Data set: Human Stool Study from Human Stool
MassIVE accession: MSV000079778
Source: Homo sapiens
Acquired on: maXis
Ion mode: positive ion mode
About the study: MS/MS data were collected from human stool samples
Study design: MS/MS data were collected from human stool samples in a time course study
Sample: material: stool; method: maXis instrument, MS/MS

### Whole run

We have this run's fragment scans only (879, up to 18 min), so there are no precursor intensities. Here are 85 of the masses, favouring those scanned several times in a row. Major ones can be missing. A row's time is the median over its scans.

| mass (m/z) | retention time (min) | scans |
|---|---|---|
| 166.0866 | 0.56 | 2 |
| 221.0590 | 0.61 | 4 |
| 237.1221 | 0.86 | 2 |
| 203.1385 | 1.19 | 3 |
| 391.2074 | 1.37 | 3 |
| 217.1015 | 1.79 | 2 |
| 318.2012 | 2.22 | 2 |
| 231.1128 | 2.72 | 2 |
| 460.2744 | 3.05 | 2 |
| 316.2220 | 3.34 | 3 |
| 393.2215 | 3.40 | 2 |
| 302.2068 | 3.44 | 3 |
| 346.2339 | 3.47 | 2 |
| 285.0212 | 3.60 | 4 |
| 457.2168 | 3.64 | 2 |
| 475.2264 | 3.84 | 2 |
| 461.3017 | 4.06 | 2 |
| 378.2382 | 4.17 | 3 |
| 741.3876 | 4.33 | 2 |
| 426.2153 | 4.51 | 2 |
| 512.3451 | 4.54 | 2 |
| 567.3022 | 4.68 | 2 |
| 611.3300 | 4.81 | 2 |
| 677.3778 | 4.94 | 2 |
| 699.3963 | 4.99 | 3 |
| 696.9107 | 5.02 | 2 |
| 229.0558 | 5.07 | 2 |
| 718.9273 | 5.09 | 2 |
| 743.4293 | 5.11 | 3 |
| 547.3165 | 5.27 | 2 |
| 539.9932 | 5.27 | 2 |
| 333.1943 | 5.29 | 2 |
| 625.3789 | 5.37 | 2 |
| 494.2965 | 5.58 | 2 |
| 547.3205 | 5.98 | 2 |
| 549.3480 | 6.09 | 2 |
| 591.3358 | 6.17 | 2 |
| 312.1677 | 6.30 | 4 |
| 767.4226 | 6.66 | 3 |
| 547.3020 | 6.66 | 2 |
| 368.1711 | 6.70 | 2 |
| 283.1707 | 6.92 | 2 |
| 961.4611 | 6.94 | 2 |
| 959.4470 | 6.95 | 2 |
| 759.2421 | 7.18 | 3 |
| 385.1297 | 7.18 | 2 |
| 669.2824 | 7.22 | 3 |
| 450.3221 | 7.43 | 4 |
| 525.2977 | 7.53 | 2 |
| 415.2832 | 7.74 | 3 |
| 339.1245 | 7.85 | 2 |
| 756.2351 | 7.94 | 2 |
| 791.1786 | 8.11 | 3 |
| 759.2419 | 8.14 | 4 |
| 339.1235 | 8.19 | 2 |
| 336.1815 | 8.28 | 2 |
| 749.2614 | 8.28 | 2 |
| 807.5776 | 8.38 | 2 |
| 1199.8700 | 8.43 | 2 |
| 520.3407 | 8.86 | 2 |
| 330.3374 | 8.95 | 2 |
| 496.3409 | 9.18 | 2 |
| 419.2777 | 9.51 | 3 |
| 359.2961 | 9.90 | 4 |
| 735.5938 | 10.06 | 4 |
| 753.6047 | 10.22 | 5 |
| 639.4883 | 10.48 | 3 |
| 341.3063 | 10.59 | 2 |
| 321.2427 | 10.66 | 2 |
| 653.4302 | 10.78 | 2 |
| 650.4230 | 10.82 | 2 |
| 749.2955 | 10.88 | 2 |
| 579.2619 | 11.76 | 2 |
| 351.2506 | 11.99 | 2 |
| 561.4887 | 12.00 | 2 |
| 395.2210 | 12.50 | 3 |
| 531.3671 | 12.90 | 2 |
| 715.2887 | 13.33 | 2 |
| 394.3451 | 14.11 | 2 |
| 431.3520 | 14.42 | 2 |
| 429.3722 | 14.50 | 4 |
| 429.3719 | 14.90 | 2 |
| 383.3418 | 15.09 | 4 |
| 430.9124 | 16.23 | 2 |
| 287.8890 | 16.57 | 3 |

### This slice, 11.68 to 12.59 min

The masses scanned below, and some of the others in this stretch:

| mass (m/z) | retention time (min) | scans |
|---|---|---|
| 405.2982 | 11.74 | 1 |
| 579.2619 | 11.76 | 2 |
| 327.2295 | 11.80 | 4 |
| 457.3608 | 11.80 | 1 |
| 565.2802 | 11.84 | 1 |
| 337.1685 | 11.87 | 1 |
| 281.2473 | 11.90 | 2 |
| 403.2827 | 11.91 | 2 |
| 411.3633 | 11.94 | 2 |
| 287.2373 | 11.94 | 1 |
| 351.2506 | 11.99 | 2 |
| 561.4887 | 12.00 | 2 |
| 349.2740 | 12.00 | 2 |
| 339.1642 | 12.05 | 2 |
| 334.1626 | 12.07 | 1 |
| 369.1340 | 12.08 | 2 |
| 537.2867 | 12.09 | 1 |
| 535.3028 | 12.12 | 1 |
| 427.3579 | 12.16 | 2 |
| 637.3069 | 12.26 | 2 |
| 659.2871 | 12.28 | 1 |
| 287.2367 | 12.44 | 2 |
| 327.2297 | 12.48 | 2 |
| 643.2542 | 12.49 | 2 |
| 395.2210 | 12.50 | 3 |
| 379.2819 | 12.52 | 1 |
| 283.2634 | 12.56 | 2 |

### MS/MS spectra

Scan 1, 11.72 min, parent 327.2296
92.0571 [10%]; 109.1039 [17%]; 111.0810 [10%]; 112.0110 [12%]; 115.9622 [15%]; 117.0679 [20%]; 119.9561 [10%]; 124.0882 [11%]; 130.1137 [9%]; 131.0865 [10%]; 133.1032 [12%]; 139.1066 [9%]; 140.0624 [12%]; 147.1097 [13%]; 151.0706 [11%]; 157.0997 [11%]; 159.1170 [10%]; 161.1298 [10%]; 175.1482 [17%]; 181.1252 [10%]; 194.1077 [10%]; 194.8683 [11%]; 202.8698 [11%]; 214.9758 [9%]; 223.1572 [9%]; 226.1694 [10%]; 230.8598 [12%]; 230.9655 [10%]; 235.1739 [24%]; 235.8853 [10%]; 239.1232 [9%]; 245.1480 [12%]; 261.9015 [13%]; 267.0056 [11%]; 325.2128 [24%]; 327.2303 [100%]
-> Tentative composition C20H32NaO2+. A better scan would help confirm this.

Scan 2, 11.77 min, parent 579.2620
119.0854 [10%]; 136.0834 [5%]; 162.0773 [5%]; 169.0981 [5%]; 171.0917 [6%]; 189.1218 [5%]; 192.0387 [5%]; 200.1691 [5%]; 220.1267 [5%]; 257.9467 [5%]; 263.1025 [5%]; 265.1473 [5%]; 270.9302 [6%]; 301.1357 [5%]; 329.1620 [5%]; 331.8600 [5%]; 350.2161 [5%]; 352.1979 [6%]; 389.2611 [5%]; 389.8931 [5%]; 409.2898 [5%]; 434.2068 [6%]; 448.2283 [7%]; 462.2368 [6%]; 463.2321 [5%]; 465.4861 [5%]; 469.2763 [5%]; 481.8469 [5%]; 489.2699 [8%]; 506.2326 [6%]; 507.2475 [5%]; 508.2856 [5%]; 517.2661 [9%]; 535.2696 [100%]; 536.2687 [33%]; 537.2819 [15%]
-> Tentative composition C34H35N4O5+. Confidence 0.53. Likely class: Tetrapyrroles and derivatives.
Peak formulas, by exact mass:
119.0854: C9H11+
162.0773: C6H12NO4+
169.0981: C8H13N2O2+
171.0917: C11H11N2+
263.1025: C13H15N2O4+
301.1357: C20H17N2O+
329.1620: C17H21N4O3+
434.2068: C25H28N3O4+
463.2321: C32H31O3+
489.2699: C32H33N4O+ loss of C2H2O4
506.2326: C33H32NO4+ loss of CH3N3O
535.2696: C33H35N4O3+ loss of CO2
Ranked candidates for C34H34N4O5 [M+H]+:
C=Cc1c(C)c2[nH]c1=Cc1[nH]c(c(CC)c1C)C=c1[nH]c3c(c1C)C(=O)C(C(=O)O)C=3c1[nH]c(c(C)c1CCC(=O)O)C=2 (0.39)
other (0.61)

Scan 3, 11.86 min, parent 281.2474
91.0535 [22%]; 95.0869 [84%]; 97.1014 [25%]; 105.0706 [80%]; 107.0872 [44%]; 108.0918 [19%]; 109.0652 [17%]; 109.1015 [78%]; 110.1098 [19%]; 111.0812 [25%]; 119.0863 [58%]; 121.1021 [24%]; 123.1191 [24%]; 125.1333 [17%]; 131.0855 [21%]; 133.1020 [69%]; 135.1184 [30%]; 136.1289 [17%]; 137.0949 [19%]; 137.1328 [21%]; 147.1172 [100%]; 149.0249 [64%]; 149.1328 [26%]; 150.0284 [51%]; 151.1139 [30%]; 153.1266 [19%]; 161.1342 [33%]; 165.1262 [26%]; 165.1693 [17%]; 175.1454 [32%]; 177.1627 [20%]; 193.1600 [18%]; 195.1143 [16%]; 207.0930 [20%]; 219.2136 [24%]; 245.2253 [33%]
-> Ion formula C18H33O2+; adduct and structure open. A better scan would help confirm this. Confidence 0.97.
Peak formulas, by exact mass:
95.0869: C7H11+
97.1014: C7H13+
105.0706: C8H9+
109.0652: C7H9O+
109.1015: C8H13+
111.0812: C7H11O+
119.0863: C9H11+
121.1021: C9H13+
125.1333: C9H17+
131.0855: C10H11+
133.1020: C10H13+
135.1184: C10H15+
137.1328: C10H17+
147.1172: C11H15+
149.1328: C11H17+
193.1600: C13H21O+ loss of C5H12O

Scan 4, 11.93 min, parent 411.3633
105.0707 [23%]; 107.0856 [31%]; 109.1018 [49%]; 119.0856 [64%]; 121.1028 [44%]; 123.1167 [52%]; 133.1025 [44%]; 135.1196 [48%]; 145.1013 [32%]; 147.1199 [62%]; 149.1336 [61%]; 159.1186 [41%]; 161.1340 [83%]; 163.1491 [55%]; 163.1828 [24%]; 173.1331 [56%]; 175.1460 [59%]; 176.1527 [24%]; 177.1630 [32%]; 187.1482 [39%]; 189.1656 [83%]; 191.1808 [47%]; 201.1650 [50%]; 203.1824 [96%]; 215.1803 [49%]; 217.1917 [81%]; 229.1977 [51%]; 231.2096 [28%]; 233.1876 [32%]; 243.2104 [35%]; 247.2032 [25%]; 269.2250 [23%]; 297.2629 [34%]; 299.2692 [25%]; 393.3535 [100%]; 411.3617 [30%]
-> Likely formula C29H46O ([M+H]+, ion C29H47O+). Confidence 0.82.
Peak formulas, by exact mass:
105.0707: C8H9+
107.0856: C8H11+
109.1018: C8H13+
119.0856: C9H11+
121.1028: C9H13+
123.1167: C9H15+
133.1025: C10H13+
145.1013: C11H13+
149.1336: C11H17+
159.1186: C12H15+
161.1340: C12H17+
163.1491: C12H19+
173.1331: C13H17+
187.1482: C14H19+
189.1656: C14H21+
191.1808: C14H23+
201.1650: C15H21+
215.1803: C16H23+
229.1977: C17H25+
243.2104: C18H27+
393.3535: C29H45+ loss of H2O
411.3617: precursor
Ranked candidates for C29H46O [M+H]+:
CC1(C)CCC2CCC3(C)C(=CCC4C5(C)CCC(=O)C(C)(C)C5CCC43C)C2C1 (0.29)
CC1CCC2(C)CCC3(C)C(=CCC4C5(C)CCC(=O)C(C)C5CCC43C)C2C1C (0.03)
other (0.68)

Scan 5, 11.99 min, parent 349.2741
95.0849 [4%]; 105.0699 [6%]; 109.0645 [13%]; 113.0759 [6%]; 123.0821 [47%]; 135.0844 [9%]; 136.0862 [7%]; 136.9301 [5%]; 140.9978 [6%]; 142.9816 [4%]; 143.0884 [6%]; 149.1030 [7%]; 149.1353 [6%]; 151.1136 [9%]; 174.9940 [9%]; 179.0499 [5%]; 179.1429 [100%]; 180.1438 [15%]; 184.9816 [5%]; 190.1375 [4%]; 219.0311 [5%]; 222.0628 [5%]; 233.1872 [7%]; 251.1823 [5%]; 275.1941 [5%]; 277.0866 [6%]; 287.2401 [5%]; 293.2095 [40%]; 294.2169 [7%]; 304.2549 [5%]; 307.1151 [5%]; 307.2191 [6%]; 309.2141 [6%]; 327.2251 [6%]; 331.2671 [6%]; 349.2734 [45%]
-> Likely formula C22H36O3 ([M+H]+, ion C22H37O3+). Confidence 0.78.
Peak formulas, by exact mass:
95.0849: C7H11+
105.0699: C8H9+
109.0645: C7H9O+
123.0821: C8H11O+
151.1136: C10H15O+
179.1429: C12H19O+
251.1823: C19H23+
287.2401: C20H31O+ loss of C2H6O2
331.2671: C22H35O2+ loss of H2O
349.2734: precursor

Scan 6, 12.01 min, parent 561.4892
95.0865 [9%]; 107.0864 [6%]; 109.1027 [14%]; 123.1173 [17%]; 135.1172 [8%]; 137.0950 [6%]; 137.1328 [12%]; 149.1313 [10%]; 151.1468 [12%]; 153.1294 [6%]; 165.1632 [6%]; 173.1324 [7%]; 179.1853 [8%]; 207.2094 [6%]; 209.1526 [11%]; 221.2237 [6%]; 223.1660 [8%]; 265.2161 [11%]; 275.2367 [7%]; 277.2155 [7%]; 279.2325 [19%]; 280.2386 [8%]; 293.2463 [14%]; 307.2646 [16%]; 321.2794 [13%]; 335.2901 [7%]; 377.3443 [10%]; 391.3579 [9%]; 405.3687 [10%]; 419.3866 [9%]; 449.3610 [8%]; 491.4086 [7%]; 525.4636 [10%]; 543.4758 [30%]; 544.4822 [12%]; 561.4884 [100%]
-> Tentative composition C36H65O4+.

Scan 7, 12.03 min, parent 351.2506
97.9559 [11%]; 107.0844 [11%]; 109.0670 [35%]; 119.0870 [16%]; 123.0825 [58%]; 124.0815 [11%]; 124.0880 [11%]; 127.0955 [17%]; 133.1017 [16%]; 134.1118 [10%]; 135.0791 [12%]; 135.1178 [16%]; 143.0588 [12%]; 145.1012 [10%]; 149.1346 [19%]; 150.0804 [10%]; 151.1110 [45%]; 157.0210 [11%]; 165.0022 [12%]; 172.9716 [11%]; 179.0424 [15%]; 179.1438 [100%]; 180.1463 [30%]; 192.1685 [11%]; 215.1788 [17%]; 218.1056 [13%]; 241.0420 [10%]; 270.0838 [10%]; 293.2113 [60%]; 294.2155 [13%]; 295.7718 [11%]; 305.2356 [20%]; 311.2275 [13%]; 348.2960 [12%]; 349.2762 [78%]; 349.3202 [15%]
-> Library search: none. No formula scored well. Small ions: 135.1178 C10H15+, 133.1017 C10H13+, 119.0870 C9H11+.

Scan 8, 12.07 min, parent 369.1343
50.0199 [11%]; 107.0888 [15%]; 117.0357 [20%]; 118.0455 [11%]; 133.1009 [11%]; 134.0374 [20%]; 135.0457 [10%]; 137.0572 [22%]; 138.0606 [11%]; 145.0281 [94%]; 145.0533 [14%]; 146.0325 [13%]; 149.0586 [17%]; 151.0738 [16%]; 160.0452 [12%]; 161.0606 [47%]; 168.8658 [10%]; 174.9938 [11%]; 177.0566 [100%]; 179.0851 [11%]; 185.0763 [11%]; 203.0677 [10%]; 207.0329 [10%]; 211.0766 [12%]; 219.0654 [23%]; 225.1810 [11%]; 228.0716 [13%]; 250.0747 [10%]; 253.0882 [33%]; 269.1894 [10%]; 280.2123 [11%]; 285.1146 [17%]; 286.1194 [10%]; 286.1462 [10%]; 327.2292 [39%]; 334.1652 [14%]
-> Likely formula C21H20O6 ([M+H]+, ion C21H21O6+). Confidence 0.83.
Peak formulas, by exact mass:
133.1009: C10H13+
134.0374: C8H6O2+•
135.0457: C8H7O2+
145.0281: C9H5O2+
161.0606: C10H9O2+
177.0566: C10H9O3+
211.0766: C14H11O2+
219.0654: C12H11O4+
253.0882: C16H13O3+
285.1146: C17H17O4+ loss of C4H4O2
Ranked candidates for C21H20O6 [M+H]+:
COc1cc(C=CC(=O)CC(=O)C=Cc2cccc(O)c2OC)ccc1O (0.14)
curcumin, COc1cc(C=CC(=O)CC(=O)C=Cc2ccc(O)c(OC)c2)ccc1O (0.07)
COc1ccc(C=CC(=O)CC(=O)C=Cc2ccc(O)c(OC)c2)cc1O (0.06)
COc1ccc(C=CC(=O)CC(=O)C=Cc2cccc(O)c2OC)cc1O (0.05)
COc1cc(C=CC(=O)CC(=O)C=Cc2ccc(O)c(CO)c2)ccc1O (0.05)
other (0.63)

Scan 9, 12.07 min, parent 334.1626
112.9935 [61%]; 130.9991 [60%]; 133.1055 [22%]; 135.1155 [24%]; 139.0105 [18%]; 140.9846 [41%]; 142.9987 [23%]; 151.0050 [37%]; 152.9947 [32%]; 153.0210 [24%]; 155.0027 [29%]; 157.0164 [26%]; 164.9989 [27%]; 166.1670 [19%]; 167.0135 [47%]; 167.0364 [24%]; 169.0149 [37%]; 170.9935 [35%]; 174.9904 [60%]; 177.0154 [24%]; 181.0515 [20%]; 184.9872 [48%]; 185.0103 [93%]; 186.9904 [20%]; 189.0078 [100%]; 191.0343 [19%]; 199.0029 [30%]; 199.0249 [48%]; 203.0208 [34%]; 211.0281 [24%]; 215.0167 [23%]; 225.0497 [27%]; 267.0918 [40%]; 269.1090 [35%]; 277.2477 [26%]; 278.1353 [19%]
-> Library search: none. No formula scored well. Small ions: 142.9987 C5H3O5+.

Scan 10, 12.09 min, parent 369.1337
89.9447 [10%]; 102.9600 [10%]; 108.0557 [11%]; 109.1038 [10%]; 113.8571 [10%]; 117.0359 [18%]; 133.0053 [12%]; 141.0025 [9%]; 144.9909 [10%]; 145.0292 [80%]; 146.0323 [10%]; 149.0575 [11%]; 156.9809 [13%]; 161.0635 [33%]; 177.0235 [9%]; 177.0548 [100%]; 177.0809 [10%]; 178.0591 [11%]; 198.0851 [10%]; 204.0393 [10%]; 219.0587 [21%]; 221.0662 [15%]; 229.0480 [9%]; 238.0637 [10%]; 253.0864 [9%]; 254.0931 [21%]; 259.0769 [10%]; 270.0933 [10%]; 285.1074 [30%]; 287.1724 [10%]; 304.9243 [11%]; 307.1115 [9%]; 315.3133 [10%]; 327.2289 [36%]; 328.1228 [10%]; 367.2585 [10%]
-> Likely formula C21H20O6 ([M+H]+, ion C21H21O6+). Much of the strong signal is not assigned to this ion.

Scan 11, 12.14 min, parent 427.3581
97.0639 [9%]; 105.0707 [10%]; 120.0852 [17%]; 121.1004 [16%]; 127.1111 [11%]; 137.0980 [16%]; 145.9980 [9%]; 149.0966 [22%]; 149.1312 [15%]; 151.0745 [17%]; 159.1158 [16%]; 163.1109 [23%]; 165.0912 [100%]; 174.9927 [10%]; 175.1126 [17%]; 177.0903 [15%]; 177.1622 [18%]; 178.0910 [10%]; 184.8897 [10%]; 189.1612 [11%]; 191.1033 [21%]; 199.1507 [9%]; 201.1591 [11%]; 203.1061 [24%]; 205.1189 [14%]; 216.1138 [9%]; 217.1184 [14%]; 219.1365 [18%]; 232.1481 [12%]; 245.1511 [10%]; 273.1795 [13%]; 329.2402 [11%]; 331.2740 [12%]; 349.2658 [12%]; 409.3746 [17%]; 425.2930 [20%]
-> Ion formula C29H47O2+; adduct and structure open. A better scan would help confirm this.

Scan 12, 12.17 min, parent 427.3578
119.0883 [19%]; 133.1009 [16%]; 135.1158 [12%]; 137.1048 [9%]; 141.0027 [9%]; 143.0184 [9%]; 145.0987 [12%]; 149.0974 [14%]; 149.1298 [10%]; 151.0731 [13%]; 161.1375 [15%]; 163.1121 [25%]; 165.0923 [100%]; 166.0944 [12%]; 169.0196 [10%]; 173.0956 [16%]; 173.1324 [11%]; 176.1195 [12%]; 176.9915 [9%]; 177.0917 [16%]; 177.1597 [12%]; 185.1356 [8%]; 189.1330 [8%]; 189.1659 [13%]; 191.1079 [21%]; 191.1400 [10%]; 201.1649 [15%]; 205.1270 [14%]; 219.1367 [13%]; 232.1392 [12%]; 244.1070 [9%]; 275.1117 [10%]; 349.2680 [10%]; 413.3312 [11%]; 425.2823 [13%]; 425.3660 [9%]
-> Ion formula C29H47O2+; adduct and structure open. Confidence 0.93.
Peak formulas, by exact mass:
133.1009: C10H13+
149.0974: C10H13O+
163.1121: C11H15O+
165.0923: C10H13O2+
173.1324: C13H17+
176.1195: C12H16O+•
177.0917: C11H13O2+
189.1659: C14H21+
191.1079: C12H15O2+
201.1649: C15H21+
Ranked candidates for C29H46O2 [M+H]+:
CC(C)=CCCC(C)=CCCC(C)CCCC1(C)CCc2c(C)c(O)c(C)c(C)c2O1 (0.14)
CC(C)=CCCC(C)CCCC(C)=CCCC1(C)CCc2c(C)c(O)c(C)c(C)c2O1 (in silico) (0.05)
Cc1c(C)c2c(c(C)c1O)CCC(C)(CCCC(C)CC=CC(C)C=CCC(C)C)O2 (0.04)
other (0.77)

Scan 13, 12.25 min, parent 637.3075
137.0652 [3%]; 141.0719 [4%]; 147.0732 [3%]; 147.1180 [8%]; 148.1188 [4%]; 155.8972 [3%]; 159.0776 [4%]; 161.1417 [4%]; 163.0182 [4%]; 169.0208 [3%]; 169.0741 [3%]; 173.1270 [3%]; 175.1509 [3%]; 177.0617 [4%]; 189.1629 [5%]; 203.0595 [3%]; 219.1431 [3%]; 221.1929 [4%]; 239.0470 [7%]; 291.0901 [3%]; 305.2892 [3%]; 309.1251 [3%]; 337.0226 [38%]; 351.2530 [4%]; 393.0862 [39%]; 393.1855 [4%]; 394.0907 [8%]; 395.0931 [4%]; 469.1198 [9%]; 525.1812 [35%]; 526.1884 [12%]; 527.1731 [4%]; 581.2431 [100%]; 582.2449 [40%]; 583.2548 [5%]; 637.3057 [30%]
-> Tentative composition C33H51O8P2+. Confidence 0.58.
Peak formulas, by exact mass:
147.1180: C11H15+
351.2530: C21H35O4+
393.0862: C15H23O8P2+
469.1198: C21H27O8P2+
525.1812: C25H35O8P2+
526.1884: C25H36O8P2+•
581.2431: C29H43O8P2+ loss of C4H8
637.3057: precursor
Ranked candidates for C33H50O8P2 [M+H]+:
CC(C)(C)c1ccc(OP2(=O)OCC3(CO2)COP(=O)(Oc2ccc(C(C)(C)C)cc2C(C)(C)C)OC3)c(C(C)(C)C)c1 (0.47)
other (0.53)

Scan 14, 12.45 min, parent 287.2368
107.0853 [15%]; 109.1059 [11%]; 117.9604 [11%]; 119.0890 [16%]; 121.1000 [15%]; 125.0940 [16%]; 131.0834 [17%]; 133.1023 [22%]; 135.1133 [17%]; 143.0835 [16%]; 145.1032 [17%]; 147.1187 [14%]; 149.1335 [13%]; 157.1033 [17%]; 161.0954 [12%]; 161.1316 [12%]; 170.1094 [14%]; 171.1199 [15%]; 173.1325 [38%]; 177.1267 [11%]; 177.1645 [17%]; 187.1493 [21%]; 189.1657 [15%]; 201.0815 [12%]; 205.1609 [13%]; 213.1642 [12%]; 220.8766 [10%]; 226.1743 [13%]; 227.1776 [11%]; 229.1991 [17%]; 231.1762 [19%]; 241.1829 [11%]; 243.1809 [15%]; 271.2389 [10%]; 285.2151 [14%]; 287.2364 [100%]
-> Ion formula C20H31O+; adduct and structure open.

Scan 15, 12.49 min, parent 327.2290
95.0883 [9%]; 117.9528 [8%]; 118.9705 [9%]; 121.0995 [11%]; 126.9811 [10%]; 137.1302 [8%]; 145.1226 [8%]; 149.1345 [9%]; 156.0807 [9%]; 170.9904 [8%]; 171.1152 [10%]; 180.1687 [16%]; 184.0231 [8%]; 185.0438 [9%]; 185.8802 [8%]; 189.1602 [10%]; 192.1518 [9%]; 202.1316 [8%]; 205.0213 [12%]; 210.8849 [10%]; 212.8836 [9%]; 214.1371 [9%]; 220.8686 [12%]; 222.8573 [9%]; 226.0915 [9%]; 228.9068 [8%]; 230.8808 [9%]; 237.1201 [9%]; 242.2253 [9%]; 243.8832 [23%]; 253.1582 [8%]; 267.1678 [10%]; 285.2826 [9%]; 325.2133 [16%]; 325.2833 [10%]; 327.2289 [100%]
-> Tentative composition C20H32NaO2+. A better scan would help confirm this.

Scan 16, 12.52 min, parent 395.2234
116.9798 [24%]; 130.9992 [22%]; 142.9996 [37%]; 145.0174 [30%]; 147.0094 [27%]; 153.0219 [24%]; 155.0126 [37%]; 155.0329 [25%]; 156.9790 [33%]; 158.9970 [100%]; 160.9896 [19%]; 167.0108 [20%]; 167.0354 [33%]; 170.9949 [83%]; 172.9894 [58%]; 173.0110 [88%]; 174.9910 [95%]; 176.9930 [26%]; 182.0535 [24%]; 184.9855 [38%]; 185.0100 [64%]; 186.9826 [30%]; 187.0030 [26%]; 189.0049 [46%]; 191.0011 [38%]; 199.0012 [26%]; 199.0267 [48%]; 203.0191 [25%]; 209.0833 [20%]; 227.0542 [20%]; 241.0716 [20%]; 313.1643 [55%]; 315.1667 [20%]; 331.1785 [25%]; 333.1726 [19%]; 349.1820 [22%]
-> Likely metal adduct ion. A better scan would help confirm this. Confidence 0.64.

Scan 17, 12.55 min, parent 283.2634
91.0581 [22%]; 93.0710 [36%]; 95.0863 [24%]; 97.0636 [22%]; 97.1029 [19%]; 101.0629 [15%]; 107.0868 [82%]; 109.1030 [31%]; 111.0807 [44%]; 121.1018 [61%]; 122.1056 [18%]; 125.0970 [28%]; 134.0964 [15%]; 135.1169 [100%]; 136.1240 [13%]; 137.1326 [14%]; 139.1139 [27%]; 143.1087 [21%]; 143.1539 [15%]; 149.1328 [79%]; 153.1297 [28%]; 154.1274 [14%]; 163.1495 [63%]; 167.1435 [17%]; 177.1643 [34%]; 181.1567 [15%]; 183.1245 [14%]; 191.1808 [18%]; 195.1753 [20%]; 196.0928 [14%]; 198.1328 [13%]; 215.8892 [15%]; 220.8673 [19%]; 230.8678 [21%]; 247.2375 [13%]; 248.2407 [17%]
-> Ion formula C18H35O2+; adduct and structure open. A better scan would help confirm this.

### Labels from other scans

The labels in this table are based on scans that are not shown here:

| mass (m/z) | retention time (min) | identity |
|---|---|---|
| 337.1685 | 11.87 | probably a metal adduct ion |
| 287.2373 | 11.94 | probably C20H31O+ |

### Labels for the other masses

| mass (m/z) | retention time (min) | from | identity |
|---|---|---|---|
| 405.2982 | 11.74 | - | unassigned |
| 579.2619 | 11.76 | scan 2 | tentatively C34H35N4O5+ |
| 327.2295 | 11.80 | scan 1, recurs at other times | tentatively C20H32NaO2+ (perhaps background, or a peak's tail) |
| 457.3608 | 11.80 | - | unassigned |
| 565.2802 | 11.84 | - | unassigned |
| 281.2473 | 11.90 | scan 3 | probably C18H33O2+ |
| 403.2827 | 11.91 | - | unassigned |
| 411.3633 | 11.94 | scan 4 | probably C29H46O [M+H]+ |
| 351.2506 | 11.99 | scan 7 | unassigned |
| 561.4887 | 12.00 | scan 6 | tentatively C36H65O4+ |
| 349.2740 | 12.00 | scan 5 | probably C22H36O3 [M+H]+ |
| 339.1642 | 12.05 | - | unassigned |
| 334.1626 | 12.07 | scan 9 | unassigned |
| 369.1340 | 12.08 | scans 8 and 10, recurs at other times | probably C21H20O6 [M+H]+ (perhaps background, or a peak's tail) |
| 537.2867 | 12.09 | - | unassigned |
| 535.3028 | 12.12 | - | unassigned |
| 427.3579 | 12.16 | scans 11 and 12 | probably C29H47O2+ |
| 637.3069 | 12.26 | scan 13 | tentatively C33H51O8P2+ |
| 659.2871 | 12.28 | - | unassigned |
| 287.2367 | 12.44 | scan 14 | probably C20H31O+ |
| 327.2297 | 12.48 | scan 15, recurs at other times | tentatively C20H32NaO2+ (perhaps background, or a peak's tail) |
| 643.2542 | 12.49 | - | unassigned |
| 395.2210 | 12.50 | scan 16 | probably a metal adduct ion |
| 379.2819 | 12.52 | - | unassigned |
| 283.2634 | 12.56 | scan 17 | probably C18H35O2+ |